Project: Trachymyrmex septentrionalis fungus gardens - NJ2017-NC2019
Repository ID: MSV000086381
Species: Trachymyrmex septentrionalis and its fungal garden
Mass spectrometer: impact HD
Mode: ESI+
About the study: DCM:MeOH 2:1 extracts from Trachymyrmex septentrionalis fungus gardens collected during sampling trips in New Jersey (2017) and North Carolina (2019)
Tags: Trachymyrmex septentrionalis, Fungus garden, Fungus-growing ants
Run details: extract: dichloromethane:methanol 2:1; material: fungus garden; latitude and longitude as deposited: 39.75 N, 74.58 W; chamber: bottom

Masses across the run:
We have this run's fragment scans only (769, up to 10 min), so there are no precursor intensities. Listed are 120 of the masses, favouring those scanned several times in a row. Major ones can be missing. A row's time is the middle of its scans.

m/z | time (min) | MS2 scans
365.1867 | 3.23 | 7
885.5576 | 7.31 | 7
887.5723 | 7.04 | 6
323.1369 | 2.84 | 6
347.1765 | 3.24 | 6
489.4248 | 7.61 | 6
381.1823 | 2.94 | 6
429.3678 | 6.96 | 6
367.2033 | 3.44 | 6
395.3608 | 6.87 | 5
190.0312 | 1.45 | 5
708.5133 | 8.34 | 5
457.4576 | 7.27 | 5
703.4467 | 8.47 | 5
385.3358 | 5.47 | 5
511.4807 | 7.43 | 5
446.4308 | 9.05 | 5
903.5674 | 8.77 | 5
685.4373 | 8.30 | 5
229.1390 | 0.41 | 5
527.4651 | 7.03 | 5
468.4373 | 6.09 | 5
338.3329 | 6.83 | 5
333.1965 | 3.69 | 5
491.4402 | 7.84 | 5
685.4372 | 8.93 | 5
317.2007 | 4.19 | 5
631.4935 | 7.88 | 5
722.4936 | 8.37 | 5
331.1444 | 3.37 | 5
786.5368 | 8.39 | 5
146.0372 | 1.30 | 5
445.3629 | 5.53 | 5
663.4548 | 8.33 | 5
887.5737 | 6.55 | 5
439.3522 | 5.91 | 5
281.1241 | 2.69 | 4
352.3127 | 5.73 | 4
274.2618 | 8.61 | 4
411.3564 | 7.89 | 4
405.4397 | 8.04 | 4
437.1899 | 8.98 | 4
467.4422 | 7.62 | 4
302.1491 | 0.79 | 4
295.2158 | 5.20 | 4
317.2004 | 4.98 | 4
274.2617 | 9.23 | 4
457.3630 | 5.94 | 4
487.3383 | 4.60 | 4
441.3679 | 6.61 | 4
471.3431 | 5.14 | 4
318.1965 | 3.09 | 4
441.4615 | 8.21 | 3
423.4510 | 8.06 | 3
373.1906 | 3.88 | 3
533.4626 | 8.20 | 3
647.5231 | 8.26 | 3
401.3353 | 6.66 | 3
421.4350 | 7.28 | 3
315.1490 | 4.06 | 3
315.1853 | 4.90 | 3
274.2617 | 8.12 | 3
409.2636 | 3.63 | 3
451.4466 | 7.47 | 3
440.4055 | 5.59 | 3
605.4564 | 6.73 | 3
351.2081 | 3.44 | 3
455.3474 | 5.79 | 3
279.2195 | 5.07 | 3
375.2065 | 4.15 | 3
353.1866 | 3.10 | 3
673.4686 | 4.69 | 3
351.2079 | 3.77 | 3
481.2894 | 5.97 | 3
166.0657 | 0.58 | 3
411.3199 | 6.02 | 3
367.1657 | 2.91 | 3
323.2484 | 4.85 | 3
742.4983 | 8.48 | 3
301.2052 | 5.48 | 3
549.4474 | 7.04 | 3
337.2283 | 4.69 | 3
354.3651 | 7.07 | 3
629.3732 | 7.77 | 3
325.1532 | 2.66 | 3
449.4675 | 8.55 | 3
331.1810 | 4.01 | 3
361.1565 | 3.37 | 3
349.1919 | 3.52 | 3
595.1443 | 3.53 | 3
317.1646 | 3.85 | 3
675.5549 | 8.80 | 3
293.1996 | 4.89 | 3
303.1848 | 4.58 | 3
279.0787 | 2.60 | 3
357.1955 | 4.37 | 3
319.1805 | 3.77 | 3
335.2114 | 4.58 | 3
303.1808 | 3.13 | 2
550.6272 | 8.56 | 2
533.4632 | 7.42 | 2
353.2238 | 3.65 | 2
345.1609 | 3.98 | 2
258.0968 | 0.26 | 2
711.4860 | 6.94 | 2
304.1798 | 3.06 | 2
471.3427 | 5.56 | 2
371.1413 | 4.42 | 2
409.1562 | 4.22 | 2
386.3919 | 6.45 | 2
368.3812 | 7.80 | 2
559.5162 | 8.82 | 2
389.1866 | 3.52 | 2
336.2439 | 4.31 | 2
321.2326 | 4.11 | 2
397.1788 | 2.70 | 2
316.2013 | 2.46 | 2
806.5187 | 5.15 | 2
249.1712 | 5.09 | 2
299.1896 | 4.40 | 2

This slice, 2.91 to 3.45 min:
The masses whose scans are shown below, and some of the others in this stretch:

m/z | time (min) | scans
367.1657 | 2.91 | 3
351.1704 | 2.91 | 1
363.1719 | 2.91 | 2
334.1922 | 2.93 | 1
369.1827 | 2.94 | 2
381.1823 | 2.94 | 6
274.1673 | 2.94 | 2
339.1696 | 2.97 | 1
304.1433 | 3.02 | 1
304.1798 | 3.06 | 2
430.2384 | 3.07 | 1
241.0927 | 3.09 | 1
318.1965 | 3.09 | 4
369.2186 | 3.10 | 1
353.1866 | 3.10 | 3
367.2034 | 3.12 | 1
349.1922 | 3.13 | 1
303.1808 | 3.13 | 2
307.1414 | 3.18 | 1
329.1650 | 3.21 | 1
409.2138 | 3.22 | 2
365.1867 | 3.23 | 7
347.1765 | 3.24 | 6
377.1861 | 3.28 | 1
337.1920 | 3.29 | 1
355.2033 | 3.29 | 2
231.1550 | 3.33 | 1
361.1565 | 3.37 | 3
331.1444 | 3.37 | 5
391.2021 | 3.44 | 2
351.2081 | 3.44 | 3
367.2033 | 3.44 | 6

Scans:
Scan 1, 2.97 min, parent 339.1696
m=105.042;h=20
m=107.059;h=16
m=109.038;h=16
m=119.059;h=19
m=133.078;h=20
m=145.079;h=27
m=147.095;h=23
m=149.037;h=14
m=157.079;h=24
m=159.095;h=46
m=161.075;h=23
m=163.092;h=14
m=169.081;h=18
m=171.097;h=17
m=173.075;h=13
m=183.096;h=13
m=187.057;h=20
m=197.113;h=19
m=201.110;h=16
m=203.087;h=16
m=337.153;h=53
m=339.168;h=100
Not annotated.

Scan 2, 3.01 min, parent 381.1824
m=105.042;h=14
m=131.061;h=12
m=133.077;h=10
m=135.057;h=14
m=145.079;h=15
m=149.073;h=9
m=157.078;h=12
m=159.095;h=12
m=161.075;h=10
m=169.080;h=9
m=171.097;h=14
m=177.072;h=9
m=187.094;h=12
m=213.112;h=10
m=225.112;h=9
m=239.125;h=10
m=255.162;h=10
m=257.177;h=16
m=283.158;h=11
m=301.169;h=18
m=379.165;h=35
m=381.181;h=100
Tentative composition C22H25N2O4+. A better scan would help confirm this.

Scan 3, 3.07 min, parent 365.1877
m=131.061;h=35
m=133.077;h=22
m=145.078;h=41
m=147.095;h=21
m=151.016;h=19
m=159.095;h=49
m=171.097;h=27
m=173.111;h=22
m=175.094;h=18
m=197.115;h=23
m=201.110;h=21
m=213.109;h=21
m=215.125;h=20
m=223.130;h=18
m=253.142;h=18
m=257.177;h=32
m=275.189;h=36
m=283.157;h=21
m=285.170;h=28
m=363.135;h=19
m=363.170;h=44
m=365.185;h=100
Tentative composition C22H25N2O3+. A better scan would help confirm this.

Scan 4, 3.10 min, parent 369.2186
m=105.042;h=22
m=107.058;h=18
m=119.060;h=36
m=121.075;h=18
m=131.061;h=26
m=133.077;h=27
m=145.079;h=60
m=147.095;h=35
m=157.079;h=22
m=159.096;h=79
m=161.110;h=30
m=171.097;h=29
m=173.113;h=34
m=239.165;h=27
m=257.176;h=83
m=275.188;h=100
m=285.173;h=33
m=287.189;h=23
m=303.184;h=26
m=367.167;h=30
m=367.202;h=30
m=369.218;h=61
By mass alone: 131.061 C8H7N2+, 119.060 C7H7N2+.

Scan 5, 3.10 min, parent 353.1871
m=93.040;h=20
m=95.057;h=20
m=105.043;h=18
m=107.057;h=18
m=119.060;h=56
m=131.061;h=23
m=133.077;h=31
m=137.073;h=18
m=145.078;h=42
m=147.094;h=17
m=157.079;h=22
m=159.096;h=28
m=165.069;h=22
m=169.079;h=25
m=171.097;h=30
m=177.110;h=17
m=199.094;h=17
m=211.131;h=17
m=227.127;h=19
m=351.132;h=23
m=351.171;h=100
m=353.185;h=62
Ion C21H25N2O3+, likely [M+H]+ of C21H24N2O3; structure open.

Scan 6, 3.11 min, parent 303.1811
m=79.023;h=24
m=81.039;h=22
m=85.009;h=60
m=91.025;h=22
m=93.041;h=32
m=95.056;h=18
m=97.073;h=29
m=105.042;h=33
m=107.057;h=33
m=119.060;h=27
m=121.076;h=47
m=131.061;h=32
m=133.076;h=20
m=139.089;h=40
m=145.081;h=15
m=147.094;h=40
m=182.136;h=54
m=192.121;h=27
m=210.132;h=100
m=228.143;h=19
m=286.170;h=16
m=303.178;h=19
By mass alone: 121.076 C7H9N2+.

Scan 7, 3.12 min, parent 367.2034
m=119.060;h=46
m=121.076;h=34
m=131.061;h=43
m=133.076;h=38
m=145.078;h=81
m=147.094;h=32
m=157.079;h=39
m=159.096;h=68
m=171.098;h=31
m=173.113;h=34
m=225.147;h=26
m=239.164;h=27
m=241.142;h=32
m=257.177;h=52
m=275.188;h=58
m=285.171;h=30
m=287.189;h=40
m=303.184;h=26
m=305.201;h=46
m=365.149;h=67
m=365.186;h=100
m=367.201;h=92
Tentative composition C22H27N2O3+. A better scan would help confirm this.

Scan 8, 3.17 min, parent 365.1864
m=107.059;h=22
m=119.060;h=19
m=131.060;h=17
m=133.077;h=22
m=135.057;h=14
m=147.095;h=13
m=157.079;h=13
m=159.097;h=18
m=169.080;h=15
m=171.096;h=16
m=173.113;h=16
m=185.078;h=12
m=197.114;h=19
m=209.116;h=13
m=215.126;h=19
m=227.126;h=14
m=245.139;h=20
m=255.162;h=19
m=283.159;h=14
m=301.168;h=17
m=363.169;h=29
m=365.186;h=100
Tentative composition C22H25N2O3+.

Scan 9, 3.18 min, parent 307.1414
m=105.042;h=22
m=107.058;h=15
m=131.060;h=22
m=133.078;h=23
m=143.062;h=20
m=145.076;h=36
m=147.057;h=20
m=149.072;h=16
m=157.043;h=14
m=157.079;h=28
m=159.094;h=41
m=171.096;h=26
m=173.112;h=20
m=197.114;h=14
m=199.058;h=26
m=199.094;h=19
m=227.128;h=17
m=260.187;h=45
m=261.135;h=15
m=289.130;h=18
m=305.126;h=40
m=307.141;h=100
Mass differences fit H2O to 289.130, CH2O2 to 261.135.

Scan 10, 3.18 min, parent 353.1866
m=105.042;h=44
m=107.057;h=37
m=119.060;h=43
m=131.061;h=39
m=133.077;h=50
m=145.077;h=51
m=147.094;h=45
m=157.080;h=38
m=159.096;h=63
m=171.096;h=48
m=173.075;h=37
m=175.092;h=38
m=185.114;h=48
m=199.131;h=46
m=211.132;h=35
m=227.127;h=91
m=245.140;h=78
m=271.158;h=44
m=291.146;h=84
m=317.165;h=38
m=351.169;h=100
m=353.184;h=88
Tentative composition C21H25N2O3+. A better scan would help confirm this.

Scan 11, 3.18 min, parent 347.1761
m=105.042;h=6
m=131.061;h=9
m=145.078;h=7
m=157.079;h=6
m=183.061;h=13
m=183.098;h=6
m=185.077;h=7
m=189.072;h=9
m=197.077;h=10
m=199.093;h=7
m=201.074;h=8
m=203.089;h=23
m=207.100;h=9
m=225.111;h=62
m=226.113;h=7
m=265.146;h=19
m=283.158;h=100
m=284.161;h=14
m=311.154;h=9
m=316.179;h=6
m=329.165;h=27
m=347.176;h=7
Tentative composition C22H23N2O2+. This ion alone may not settle the call. Confidence 0.83.
Annotated peaks: 131.061 C8H7N2+ | 265.146 C18H19NO+• | 283.158 C18H21NO2+• | 311.154 C22H19N2+ (2 H2O lost) | 329.165 C22H21N2O+ (H2O lost) | 347.176 C22H23N2O2+ precursor

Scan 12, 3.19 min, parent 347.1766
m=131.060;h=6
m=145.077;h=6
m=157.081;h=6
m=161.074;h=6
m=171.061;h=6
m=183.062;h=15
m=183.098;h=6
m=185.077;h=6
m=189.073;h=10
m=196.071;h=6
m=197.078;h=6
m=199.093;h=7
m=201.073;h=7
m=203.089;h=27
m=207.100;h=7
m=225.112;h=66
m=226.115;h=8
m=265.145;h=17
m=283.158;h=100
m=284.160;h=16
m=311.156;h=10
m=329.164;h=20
Tentative composition C22H23N2O2+. This ion alone may not settle the call.

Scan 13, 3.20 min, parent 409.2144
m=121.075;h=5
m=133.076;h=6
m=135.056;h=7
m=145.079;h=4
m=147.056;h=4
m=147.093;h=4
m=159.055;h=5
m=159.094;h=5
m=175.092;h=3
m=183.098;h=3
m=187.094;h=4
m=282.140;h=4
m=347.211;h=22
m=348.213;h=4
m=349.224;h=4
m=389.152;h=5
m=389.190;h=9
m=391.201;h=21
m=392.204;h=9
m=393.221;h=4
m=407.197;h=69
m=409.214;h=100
Tentative composition C24H29N2O4+. A better scan would help confirm this.

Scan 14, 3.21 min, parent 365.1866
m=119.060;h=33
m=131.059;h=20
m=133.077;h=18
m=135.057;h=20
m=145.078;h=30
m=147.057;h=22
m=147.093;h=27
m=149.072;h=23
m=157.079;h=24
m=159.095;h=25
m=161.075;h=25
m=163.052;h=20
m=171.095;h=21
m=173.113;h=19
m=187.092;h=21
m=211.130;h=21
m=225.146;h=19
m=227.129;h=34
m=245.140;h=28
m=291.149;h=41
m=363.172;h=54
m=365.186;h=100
Tentative composition C22H25N2O3+. A better scan would help confirm this.

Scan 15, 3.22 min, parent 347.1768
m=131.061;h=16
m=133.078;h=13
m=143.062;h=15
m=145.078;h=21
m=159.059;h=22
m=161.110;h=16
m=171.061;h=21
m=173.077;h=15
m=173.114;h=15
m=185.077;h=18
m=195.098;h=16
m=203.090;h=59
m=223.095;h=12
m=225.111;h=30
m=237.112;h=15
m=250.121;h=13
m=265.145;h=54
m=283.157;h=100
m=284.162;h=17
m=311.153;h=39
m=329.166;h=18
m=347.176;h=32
Tentative composition C22H23N2O2+. This ion alone may not settle the call. Much of the strong signal is not assigned to this ion.

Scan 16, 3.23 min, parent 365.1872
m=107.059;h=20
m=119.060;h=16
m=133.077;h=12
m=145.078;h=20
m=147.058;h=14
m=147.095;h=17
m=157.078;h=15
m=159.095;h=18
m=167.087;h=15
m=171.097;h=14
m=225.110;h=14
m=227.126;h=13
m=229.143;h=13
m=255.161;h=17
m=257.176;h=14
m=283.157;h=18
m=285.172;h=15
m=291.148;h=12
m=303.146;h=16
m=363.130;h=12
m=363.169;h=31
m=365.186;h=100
Composition C22H25N2O3+; not identified further. A better scan would help confirm this.

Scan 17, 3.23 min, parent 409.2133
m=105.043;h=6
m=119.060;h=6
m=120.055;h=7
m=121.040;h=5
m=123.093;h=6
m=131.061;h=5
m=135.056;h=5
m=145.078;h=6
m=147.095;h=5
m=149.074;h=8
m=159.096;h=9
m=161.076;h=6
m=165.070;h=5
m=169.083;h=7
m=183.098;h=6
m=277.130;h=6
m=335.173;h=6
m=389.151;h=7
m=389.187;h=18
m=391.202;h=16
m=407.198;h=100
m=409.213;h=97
Tentative composition C24H29N2O4+. A better scan would help confirm this.

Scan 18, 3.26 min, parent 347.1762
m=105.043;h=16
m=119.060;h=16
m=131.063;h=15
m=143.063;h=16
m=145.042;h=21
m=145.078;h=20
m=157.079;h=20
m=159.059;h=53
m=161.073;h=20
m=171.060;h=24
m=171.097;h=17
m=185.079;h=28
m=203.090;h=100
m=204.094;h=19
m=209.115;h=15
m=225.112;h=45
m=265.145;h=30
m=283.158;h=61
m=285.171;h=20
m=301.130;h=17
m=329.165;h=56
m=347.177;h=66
Tentative composition C22H23N2O2+. This ion alone may not settle the call. Much of the strong signal is not assigned to this ion.

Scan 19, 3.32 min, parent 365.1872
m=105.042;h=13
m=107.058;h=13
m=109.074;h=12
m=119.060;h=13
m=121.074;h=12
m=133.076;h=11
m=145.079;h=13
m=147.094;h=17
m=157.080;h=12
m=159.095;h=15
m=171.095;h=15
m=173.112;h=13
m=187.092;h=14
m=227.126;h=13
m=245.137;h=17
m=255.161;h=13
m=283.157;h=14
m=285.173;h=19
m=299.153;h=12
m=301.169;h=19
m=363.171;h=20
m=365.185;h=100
Tentative composition C22H25N2O3+. A better scan would help confirm this.

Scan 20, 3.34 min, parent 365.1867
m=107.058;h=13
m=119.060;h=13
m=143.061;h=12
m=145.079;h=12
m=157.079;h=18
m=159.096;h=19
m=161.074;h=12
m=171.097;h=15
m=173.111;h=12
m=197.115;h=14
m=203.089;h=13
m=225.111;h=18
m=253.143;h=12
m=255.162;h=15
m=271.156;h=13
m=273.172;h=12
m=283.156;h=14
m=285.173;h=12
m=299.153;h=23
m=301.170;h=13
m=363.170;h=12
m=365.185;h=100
Tentative composition C22H25N2O3+. A better scan would help confirm this.

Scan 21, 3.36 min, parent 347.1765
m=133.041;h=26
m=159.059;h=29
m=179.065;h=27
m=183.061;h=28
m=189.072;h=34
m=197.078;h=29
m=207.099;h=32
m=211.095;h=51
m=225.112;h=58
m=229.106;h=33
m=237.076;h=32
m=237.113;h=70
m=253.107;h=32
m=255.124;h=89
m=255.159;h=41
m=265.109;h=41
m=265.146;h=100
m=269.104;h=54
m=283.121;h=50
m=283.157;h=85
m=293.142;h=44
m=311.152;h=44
Tentative composition C22H23N2O2+. This ion alone may not settle the call. Much of the strong signal is not assigned to this ion.

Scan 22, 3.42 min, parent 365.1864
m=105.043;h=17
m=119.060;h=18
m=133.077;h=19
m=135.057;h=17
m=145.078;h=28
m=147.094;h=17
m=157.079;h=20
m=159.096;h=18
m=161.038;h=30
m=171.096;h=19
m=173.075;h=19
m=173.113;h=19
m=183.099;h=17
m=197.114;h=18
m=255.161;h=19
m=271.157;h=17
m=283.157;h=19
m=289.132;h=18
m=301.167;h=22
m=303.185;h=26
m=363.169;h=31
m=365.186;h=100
Tentative composition C22H25N2O3+. A better scan would help confirm this.

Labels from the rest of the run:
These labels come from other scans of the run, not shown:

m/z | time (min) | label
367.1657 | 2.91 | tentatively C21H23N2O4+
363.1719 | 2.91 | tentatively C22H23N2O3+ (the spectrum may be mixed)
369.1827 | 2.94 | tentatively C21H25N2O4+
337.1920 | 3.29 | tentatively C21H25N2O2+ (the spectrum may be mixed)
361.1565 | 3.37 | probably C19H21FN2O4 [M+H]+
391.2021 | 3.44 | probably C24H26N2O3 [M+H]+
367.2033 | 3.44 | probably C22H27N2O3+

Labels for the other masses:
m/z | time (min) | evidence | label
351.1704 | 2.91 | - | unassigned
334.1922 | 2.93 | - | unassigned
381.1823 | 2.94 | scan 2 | tentatively C22H25N2O4+
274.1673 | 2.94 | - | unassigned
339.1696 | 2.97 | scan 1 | unassigned
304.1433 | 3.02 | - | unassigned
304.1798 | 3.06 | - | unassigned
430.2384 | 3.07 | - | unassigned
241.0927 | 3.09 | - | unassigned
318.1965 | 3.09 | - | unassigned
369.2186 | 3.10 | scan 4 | unassigned
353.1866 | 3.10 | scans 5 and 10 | probably C21H24N2O3 [M+H]+
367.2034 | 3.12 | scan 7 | tentatively C22H27N2O3+
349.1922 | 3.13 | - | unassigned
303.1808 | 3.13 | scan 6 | unassigned
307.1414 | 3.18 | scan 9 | unassigned
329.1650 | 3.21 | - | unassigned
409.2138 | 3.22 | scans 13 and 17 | tentatively C24H29N2O4+
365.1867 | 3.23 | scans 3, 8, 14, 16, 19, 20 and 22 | tentatively C22H25N2O3+
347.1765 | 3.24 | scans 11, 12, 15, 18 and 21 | tentatively C22H23N2O2+
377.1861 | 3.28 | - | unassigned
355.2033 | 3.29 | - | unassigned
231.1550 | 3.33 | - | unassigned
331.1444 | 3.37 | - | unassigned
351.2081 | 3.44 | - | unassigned